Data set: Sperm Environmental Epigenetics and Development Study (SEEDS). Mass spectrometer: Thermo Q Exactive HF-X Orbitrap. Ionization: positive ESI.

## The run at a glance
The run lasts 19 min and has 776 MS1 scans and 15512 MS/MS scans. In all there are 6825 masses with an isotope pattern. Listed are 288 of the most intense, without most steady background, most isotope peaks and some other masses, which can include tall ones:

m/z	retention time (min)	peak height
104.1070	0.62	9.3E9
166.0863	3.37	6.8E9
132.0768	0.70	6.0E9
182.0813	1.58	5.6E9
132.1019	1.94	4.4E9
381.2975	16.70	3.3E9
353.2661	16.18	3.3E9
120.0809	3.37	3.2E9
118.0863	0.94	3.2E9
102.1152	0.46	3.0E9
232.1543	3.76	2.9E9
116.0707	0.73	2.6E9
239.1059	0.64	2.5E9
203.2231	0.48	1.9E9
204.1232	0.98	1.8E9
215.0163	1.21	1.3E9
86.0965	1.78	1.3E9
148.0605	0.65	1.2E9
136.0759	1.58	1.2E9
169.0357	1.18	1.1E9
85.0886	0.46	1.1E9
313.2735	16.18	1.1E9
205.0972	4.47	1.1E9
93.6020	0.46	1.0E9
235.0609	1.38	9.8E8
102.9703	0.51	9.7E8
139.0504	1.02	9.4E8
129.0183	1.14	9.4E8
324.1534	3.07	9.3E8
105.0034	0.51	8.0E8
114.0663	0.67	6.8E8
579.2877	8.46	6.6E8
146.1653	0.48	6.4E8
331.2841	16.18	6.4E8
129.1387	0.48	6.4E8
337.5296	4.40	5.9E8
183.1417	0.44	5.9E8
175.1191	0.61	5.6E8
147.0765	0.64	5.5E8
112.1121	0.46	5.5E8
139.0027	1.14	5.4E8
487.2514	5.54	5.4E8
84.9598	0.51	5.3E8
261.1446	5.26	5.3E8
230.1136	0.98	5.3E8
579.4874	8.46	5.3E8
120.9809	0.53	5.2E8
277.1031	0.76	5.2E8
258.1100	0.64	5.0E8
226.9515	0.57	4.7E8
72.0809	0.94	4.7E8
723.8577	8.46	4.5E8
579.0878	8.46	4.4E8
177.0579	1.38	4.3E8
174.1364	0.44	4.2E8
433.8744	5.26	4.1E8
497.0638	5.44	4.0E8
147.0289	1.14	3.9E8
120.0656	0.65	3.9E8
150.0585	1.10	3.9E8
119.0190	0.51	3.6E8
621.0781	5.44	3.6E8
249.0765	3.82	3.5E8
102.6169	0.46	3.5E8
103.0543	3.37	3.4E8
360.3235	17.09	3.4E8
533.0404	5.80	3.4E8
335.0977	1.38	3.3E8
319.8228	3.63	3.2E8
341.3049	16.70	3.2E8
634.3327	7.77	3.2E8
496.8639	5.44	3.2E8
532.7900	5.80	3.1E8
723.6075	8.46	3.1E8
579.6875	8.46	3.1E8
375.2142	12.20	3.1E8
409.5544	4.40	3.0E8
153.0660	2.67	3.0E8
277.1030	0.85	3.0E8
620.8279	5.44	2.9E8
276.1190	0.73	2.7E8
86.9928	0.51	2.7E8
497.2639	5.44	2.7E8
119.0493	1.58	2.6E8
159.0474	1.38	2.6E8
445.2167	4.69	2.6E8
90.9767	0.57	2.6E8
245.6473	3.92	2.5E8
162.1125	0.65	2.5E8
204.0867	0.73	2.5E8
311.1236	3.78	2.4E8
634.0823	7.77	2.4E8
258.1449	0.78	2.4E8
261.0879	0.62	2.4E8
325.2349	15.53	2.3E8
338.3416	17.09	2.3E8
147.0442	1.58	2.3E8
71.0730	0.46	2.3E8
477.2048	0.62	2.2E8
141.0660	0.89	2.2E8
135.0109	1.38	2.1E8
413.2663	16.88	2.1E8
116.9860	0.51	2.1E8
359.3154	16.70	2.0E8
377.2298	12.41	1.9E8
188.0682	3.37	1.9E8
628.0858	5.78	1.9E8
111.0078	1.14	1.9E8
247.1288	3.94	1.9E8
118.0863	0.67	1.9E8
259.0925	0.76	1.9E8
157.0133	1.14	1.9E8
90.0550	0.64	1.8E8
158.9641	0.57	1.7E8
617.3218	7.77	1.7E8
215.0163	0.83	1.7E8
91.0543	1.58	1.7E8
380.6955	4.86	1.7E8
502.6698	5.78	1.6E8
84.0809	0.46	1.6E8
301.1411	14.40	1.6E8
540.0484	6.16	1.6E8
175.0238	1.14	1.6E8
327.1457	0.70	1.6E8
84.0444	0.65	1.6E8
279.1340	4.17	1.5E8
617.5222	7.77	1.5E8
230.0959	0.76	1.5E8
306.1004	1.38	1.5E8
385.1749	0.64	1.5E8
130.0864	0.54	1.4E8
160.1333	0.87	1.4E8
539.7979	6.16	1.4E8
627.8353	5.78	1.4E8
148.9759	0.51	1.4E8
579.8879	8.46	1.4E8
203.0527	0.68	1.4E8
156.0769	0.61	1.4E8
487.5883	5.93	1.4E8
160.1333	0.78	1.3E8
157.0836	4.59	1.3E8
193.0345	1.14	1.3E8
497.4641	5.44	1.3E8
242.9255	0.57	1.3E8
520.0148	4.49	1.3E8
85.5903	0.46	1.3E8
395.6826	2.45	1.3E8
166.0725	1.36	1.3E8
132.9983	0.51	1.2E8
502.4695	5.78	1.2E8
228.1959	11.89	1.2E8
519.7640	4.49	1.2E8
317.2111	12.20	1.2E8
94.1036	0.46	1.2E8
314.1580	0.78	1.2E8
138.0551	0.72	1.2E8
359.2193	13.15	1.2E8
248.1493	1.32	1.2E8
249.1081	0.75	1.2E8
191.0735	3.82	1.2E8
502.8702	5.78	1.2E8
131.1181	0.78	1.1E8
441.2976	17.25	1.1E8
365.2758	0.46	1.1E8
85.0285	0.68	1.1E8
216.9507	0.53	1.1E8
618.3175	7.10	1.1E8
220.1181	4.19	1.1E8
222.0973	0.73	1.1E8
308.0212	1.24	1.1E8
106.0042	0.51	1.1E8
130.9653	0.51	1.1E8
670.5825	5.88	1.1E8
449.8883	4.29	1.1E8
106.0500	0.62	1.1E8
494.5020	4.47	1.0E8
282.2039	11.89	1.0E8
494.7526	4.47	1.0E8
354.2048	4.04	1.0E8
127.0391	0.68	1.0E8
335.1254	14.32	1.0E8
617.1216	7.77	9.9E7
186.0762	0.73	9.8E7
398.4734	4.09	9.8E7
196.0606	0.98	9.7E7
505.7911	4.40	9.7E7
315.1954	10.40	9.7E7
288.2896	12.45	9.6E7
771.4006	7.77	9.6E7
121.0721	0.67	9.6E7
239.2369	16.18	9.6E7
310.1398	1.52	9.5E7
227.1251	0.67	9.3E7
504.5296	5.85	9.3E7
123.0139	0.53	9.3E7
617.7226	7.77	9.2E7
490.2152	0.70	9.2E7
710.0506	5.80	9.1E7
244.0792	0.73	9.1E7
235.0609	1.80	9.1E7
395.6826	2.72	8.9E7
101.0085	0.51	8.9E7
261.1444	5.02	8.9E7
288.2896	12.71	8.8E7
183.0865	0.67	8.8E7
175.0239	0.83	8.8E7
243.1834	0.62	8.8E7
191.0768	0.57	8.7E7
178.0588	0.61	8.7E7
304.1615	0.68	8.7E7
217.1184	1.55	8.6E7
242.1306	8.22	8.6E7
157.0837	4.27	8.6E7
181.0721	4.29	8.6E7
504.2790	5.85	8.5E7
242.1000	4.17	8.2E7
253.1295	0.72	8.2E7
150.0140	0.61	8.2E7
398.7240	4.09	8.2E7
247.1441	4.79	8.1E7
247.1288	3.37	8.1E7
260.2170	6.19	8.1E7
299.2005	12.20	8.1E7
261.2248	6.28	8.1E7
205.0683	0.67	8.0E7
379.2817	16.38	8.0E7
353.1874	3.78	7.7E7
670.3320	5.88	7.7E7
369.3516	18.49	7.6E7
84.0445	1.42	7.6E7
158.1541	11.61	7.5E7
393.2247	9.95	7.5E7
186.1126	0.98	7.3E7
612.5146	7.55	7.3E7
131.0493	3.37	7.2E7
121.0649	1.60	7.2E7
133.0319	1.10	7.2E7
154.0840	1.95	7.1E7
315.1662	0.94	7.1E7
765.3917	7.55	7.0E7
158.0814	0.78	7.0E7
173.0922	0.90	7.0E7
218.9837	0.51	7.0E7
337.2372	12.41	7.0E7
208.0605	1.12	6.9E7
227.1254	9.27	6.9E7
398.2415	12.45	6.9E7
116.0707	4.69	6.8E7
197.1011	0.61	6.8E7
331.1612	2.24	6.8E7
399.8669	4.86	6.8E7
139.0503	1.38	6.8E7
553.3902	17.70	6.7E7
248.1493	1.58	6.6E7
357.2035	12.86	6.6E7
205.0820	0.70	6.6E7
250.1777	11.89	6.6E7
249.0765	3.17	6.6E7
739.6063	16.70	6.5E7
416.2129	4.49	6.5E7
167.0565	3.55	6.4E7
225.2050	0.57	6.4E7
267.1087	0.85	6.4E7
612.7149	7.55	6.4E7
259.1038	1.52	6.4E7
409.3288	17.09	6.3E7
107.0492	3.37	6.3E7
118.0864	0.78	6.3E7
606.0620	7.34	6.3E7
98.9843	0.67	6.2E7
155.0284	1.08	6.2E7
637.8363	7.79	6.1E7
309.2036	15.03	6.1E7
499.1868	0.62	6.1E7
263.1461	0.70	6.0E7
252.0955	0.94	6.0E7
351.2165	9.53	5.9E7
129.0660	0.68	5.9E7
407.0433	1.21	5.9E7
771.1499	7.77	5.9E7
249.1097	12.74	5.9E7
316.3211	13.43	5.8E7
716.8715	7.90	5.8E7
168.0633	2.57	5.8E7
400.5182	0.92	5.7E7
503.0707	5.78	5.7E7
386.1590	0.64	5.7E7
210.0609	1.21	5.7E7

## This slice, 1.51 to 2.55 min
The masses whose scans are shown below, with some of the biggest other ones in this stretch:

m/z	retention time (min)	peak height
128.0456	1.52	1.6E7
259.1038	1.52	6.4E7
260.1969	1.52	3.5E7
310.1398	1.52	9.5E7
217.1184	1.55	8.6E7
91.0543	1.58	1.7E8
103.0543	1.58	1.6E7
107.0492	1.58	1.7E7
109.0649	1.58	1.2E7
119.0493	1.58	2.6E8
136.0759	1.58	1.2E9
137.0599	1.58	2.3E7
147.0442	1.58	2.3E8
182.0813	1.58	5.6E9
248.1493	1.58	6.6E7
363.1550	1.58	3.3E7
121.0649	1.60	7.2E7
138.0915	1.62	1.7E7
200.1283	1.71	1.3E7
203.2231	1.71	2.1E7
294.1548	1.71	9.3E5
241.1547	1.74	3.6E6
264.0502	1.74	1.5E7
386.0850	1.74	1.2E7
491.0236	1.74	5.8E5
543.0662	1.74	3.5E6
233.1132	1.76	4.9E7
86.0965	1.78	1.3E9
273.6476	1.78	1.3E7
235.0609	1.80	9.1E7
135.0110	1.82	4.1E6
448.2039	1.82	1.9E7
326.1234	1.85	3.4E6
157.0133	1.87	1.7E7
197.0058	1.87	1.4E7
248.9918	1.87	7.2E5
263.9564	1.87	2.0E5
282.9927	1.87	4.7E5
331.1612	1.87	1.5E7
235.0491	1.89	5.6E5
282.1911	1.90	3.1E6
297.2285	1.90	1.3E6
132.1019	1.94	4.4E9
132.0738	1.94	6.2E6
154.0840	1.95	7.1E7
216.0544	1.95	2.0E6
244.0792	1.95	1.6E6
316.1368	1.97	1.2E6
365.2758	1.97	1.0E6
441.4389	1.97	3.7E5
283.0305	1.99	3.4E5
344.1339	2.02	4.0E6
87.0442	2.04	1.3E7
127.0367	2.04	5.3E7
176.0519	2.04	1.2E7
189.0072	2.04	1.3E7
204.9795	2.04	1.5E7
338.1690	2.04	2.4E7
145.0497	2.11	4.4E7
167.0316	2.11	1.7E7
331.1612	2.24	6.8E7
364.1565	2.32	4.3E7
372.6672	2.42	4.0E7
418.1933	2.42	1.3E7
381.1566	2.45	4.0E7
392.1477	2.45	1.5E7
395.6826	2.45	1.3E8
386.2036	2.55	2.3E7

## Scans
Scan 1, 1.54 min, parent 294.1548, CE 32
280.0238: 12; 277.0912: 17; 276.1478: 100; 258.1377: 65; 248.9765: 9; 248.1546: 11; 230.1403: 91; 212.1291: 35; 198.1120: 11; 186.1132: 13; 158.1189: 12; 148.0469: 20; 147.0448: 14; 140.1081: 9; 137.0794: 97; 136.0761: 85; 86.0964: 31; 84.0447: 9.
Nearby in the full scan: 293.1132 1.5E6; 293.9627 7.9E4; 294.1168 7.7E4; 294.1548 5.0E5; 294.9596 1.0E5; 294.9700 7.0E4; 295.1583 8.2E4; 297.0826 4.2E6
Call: Likely formula C12H23NO7 ([M+H]+, ion C12H24NO7+).

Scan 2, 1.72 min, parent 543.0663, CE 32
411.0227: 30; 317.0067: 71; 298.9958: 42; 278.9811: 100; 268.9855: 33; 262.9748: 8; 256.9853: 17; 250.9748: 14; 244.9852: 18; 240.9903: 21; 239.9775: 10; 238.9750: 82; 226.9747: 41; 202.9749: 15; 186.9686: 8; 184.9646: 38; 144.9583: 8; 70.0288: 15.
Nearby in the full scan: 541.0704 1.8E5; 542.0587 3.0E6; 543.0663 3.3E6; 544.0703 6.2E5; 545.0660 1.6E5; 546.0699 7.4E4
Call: Likely inorganic or metal-containing ion. Estimated probability 0.65.

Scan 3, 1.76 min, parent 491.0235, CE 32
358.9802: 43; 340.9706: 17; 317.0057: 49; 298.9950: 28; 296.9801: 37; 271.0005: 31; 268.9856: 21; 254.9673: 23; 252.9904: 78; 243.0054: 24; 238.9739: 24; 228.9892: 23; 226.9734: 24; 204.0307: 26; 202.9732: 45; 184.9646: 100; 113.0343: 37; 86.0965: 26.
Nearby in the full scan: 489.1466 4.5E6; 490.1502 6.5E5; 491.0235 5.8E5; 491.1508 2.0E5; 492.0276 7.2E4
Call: Small ions: 113.0343 C4H5N2O2+, 86.0965 C5H12N+.

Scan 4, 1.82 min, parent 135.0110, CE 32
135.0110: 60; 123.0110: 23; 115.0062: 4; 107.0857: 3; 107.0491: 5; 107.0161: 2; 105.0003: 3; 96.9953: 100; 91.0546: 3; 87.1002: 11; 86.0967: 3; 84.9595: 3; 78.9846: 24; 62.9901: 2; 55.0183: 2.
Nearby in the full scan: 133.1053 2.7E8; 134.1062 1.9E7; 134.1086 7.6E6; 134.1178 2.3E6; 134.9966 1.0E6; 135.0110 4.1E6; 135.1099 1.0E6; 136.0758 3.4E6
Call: Tentative composition C4H7O3S+. Estimated probability 0.57.
Fragment ions:
135.0110 = precursor
96.9953 = CH5O3S+ (C3H2 lost)
78.9846 = CH3O2S+ (C3H4O lost)
Possible structures (probability):
oxiran-2-ylmethyl methanesulfonate, CS(=O)(=O)OCC1CO1 as [M+H-H2O]+, p=0.10
prop-2-ynyl methanesulfonate, C#CCOS(C)(=O)=O as [M+H]+, p=0.05
oxetan-3-yl methanesulfonate, CS(=O)(=O)OC1COC1 as [M+H-H2O]+, p=0.03
other, p=0.82

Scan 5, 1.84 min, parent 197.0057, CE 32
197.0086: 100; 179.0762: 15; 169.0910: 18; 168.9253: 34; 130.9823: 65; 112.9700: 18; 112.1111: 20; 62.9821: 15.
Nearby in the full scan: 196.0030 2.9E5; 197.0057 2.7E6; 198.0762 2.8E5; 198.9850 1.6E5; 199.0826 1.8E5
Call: Likely inorganic or metal-containing ion. Estimated probability 0.65.

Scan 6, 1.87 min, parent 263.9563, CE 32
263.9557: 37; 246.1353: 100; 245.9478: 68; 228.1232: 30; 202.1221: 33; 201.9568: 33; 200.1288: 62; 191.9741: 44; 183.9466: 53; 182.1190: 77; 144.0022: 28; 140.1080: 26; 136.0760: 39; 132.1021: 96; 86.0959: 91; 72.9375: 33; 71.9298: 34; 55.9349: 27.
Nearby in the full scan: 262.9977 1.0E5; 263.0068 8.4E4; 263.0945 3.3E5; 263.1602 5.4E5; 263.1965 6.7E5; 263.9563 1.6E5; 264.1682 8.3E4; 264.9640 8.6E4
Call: Unassigned.

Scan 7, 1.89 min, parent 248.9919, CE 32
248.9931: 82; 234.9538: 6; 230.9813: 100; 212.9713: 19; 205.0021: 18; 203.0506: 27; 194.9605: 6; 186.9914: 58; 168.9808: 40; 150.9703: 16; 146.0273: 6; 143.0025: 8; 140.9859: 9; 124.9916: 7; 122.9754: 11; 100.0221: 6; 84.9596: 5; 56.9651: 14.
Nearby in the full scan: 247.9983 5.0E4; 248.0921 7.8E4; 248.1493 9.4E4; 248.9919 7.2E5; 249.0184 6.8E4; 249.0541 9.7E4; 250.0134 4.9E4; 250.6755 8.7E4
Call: Precursor loses H2O to 230.9813, 2 H2O to 212.9713, CO2 to 205.0021.

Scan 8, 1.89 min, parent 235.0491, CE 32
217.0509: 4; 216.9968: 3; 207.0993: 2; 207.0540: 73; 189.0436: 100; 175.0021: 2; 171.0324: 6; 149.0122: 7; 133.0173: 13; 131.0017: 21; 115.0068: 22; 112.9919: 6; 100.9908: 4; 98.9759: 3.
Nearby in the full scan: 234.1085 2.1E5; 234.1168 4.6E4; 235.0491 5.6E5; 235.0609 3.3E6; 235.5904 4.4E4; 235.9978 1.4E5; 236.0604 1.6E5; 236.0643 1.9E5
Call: Precursor loses CO to 207.0540, CH2O2 to 189.0436. The spectrum may be mixed.

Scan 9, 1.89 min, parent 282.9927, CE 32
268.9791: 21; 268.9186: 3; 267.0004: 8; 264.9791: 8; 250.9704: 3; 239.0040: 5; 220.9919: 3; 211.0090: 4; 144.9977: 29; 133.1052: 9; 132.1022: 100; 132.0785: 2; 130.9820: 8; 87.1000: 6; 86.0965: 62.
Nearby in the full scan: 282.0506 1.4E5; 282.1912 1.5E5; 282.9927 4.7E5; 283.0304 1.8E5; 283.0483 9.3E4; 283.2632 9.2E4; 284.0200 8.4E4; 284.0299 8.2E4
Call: Not annotated.

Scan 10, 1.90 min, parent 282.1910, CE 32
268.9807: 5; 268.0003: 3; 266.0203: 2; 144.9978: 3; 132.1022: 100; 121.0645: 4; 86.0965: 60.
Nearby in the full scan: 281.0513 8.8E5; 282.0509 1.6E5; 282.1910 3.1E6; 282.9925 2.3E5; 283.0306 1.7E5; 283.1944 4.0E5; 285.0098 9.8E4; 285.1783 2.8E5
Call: Likely formula C12H27NO6 ([M+H]+, ion C12H28NO6+). Estimated probability 0.83.
Fragment ions:
132.1022 = C6H14NO2+
86.0965 = C5H12N+
Possible structures for C12H27NO6 [M+H]+ (probability):
OCCOCCOCCOCCN(CCO)CCO, p=0.19
OCCOCCNCCOCCOCCOCCO, p=0.07
other, p=0.74

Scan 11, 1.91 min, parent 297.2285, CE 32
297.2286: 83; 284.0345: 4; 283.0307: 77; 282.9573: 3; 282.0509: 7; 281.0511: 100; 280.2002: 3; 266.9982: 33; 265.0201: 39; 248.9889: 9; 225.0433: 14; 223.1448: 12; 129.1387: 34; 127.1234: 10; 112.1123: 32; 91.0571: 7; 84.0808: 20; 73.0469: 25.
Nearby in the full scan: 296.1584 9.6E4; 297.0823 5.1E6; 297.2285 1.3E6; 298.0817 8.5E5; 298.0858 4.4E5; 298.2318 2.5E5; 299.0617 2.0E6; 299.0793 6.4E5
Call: Likely metal adduct ion. Estimated probability 0.97. The spectrum may be mixed.

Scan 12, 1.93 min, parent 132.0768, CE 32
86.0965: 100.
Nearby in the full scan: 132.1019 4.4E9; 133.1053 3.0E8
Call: Composition C4H10N3O2+; not identified further. This ion alone may not settle the call. Some main peaks are unassigned, so the spectrum may be mixed. The spectrum may be mixed.

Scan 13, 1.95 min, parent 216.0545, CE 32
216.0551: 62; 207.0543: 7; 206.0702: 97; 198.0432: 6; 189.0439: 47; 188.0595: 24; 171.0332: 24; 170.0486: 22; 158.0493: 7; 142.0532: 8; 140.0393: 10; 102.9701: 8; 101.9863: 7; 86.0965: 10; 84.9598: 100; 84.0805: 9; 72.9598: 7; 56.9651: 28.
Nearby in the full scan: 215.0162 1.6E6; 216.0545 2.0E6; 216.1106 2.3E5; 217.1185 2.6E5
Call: Reads as calcium adduct ion (CaC7H14NO4+). Estimated probability 0.83.

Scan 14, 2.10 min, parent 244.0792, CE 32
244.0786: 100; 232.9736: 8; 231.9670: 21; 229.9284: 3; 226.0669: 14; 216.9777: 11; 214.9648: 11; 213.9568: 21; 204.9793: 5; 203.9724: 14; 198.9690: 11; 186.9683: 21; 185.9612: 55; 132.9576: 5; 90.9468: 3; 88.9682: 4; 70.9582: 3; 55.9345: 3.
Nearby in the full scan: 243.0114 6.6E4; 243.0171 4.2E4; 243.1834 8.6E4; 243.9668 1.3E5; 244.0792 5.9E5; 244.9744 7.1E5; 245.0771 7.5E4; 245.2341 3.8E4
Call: Composition C8H15NNaO6+; not identified further. This scan alone may not settle the call. Some main peaks are unassigned, so the spectrum may be mixed.

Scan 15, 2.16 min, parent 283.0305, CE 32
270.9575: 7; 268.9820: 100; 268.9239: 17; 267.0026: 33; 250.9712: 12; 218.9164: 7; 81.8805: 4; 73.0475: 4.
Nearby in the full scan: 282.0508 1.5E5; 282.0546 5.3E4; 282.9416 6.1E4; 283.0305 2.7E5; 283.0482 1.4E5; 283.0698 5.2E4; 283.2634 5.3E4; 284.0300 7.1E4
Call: Likely inorganic or metal-containing ion. Estimated probability 0.80. The spectrum may be mixed.

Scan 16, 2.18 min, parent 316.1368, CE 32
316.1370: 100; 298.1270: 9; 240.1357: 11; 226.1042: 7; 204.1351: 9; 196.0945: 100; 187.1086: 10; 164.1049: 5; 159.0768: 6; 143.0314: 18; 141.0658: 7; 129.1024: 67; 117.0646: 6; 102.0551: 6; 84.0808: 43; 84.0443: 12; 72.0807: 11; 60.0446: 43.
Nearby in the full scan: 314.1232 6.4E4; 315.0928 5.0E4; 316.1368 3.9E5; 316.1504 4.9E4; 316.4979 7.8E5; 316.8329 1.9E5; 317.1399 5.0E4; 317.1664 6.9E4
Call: Likely formula C12H23NO7 ([M+Na]+, ion C12H23NNaO7+). This scan alone may not settle the call. Estimated probability 0.92. The spectrum may be mixed.
Fragment ions:
316.1370 = precursor
298.1270 = C12H21NNaO6+ (H2O lost)
204.1351 = C11H19NNaO+
196.0945 = C8H15NNaO3+
164.1049 = C8H15NNaO+
143.0314 = C4H8NaO4+
102.0551 = C4H8NO2+
84.0808 = C5H10N+
84.0443 = C4H6NO+
72.0807 = C4H10N+
60.0446 = C2H6NO+
Possible structures for C12H23NO7 [M+Na]+ (probability):
CCC(C)C(NC(C=O)C(O)C(O)C(O)CO)C(=O)O (in silico), p=0.12
CC(C)CC(NC(C=O)C(O)C(O)C(O)CO)C(=O)O, p=0.12
CC(C)CC(NC1OC(CO)C(O)C(O)C1O)C(=O)O, p=0.03
other, p=0.73

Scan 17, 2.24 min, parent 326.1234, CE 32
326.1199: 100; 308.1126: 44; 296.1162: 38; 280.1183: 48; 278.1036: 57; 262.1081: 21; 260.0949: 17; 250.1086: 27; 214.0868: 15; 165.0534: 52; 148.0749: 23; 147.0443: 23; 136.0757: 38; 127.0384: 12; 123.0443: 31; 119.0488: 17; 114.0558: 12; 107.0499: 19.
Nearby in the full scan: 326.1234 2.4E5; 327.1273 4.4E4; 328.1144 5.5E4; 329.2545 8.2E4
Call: Precursor loses H2O to 308.1126, CH2O2 to 280.1183, CH2O2 + H2O to 262.1081, C8H13NO5 to 123.0443. Small ions: 136.0757 C8H10NO+, 123.0443 C7H7O2+, 119.0488 C8H7O+.

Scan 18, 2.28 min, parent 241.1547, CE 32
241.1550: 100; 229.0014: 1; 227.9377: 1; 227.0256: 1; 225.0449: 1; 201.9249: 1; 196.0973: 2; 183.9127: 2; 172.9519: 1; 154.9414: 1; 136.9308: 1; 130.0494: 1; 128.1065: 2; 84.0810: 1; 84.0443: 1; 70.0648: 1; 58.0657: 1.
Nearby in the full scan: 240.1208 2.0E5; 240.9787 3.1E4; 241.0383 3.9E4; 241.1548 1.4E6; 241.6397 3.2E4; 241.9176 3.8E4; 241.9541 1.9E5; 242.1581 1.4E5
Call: Tentative composition C12H21N2O3+. Estimated probability 0.86.
Fragment ions:
241.1550 = precursor
196.0973 = C10H14NO3+ (C2H7N lost)
130.0494 = C5H8NO3+
128.1065 = C7H14NO+
84.0810 = C5H10N+
84.0443 = C4H6NO+
70.0648 = C4H8N+
58.0657 = C3H8N+

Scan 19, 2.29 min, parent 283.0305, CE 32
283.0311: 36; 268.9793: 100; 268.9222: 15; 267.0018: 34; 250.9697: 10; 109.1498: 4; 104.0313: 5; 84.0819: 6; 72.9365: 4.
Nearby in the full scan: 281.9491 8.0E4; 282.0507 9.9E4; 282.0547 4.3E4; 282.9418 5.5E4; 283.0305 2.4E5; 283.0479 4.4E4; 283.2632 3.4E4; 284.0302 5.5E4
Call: Likely inorganic or metal-containing ion. Estimated probability 0.80.

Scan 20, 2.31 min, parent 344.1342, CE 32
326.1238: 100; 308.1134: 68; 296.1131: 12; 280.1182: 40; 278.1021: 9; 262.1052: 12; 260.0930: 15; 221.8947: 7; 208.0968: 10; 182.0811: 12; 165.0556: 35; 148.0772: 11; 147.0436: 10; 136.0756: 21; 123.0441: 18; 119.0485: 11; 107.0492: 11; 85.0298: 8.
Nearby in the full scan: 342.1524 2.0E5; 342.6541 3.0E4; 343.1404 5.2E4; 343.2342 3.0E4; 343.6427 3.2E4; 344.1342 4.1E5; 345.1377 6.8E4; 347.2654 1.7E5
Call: Likely formula C15H21NO8 ([M+H]+, ion C15H22NO8+). Estimated probability 0.96. Likely class: Carboxylic acids and derivatives.
Fragment ions:
326.1238 = C15H20NO7+ (H2O lost)
308.1134 = C15H18NO6+ (2 H2O lost)
296.1131 = C14H18NO6+ (CH4O2 lost)
280.1182 = C14H18NO5+ (CH2O2 + H2O lost)
278.1021 = C14H16NO5+
260.0930 = C14H14NO4+
208.0968 = C11H14NO3+
182.0811 = C9H12NO3+
165.0556 = C9H9O3+
147.0436 = C9H7O2+
136.0756 = C8H10NO+
123.0441 = C7H7O2+
119.0485 = C8H7O+
107.0492 = C7H7O+
Possible structures for C15H21NO8 [M+H]+ (probability):
N-(1-deoxy-fructopyranos-1-yl)-tyrosine betaine, O=C(O)C(Cc1ccc(O)cc1)NCC1(O)OCC(O)C(O)C1O, p=0.18
N-Fructosyl tyrosine, O=C(O)C(Cc1ccc(O)cc1)NCC1(O)OC(CO)C(O)C1O, p=0.17
O=C(O)C(Cc1ccc(O)cc1)NCC(=O)C(O)C(O)C(O)CO, p=0.03
other, p=0.62

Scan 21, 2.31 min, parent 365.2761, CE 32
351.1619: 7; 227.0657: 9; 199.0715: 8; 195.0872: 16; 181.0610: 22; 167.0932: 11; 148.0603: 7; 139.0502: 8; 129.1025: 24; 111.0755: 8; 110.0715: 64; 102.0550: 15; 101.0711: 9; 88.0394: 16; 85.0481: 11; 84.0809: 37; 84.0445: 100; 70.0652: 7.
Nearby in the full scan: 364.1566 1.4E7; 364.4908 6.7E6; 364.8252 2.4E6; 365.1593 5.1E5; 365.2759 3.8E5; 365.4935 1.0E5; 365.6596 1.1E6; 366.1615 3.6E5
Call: Likely formula C16H36N4O5 ([M+H]+, ion C16H37N4O5+). Estimated probability 0.92. Likely class: Organooxygen compounds. This scan alone may not settle the call. The spectrum may be mixed.
Fragment ions:
199.0715 = C8H11N2O4+
181.0610 = C8H9N2O3+
167.0932 = C7H11N4O+
148.0603 = C5H10NO4+
139.0502 = C6H7N2O2+
129.1025 = C6H13N2O+
110.0715 = C5H8N3+
102.0550 = C4H8NO2+
101.0711 = C4H9N2O+
88.0394 = C3H6NO2+
84.0809 = C5H10N+
84.0445 = C4H6NO+
70.0652 = C4H8N+

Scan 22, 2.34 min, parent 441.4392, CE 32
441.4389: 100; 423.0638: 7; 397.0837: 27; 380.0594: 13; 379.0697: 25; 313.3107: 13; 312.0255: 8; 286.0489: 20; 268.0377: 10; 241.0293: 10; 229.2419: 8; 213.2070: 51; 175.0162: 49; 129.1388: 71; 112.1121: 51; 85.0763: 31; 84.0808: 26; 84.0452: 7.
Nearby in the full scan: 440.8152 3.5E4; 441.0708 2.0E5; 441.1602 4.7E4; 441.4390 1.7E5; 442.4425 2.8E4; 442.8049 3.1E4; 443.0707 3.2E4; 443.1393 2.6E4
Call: Small ions: 129.1388 C7H17N2+, 112.1121 C7H14N+, 85.0763 C4H9N2+, 84.0808 C5H10N+. The spectrum may be mixed.

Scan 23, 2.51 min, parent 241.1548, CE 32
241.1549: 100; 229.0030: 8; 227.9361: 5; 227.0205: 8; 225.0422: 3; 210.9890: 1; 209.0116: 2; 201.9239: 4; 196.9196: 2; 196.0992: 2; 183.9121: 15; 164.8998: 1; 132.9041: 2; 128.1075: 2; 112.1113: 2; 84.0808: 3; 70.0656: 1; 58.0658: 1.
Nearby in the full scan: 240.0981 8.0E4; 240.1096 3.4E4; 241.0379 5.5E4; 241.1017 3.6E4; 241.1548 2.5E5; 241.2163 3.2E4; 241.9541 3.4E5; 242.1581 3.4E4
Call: Tentative composition C12H21N2O3+. This scan alone may not settle the call.

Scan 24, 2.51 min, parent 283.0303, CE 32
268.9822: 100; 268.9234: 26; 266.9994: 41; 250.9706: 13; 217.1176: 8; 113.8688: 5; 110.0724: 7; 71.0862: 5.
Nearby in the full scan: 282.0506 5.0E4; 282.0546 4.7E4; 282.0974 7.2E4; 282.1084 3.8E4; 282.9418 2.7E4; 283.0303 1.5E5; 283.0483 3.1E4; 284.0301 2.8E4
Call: Likely inorganic or metal-containing ion. Estimated probability 0.80.

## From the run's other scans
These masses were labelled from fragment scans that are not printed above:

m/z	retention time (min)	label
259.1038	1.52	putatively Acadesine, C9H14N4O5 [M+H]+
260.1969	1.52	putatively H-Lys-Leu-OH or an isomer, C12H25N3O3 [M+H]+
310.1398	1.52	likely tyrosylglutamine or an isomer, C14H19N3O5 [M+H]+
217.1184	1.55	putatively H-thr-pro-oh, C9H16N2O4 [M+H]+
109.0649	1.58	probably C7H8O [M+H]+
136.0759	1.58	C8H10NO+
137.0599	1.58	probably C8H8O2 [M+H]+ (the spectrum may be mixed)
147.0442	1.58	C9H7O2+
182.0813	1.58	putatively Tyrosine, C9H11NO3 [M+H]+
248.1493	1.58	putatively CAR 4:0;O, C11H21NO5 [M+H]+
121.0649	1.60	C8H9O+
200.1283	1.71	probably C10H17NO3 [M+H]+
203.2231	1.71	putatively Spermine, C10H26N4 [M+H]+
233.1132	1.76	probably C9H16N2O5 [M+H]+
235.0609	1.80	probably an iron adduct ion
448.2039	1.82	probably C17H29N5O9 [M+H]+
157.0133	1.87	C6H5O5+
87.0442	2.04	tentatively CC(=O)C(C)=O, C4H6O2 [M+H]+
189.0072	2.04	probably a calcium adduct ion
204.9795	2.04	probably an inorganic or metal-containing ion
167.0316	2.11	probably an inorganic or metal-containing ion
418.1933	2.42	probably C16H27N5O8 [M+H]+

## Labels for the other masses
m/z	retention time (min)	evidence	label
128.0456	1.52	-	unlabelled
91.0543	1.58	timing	probably [M+H-H2O]+ of the molecule that gives 109.0649 (C7H8O)
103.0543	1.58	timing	probably [M+H-H2O]+ of the molecule that gives 121.0649 (C8H8O)
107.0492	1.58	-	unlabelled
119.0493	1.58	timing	probably [M+H-H2O]+ of the molecule that gives 137.0599 (C8H8O2)
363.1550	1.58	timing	probably [2M+H]+ of the molecule that gives 182.0813 (putatively Tyrosine)
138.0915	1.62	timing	probably [M+NH4]+ of the molecule that gives 121.0649 (C8H8O)
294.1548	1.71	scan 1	probably C12H23NO7 [M+H]+
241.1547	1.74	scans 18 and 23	tentatively C12H21N2O3+
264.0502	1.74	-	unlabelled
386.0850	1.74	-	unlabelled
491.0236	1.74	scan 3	unlabelled
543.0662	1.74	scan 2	probably an inorganic or metal-containing ion
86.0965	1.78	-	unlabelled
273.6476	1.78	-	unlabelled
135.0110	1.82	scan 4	tentatively C4H7O3S+
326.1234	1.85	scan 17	unlabelled
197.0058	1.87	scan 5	probably an inorganic or metal-containing ion
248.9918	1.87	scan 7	unlabelled
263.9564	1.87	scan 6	unlabelled
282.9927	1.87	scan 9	unlabelled
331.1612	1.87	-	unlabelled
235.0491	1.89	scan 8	unlabelled
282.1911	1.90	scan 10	probably C12H27NO6 [M+H]+
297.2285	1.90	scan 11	probably a metal adduct ion
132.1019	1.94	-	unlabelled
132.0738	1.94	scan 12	probably C4H10N3O2+ (the spectrum may be mixed)
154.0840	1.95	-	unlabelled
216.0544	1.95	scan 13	probably a calcium adduct ion
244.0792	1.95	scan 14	probably C8H15NNaO6+ (the spectrum may be mixed)
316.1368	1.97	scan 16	probably C12H23NO7 [M+Na]+ (the spectrum may be mixed)
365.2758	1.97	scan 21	probably C16H36N4O5 [M+H]+ (the spectrum may be mixed)
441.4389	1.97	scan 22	unlabelled
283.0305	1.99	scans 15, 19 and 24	probably an inorganic or metal-containing ion
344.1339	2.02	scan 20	probably C15H21NO8 [M+H]+
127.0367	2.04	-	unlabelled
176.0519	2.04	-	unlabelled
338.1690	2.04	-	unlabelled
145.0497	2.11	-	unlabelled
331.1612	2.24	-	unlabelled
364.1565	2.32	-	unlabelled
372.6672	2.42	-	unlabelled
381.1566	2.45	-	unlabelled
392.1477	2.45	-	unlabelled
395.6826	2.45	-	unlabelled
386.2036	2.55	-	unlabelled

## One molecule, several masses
- At 1.58 min, 2 masses probably come from one molecule, putatively Tyrosine (C9H11NO3): 182.0813 [M+H]+ and 363.1550 [2M+H]+.
- At 1.58 min, 2 masses probably come from one molecule, C8H8O2: 137.0599 [M+H]+ and 119.0493 [M+H-H2O]+.
- At 1.58 min, 2 masses probably come from one molecule, C7H8O: 109.0649 [M+H]+ and 91.0543 [M+H-H2O]+.
- At 1.60 min, 3 masses probably come from one molecule, C8H8O: 121.0649 [M+H]+, 138.0915 [M+NH4]+ and 103.0543 [M+H-H2O]+.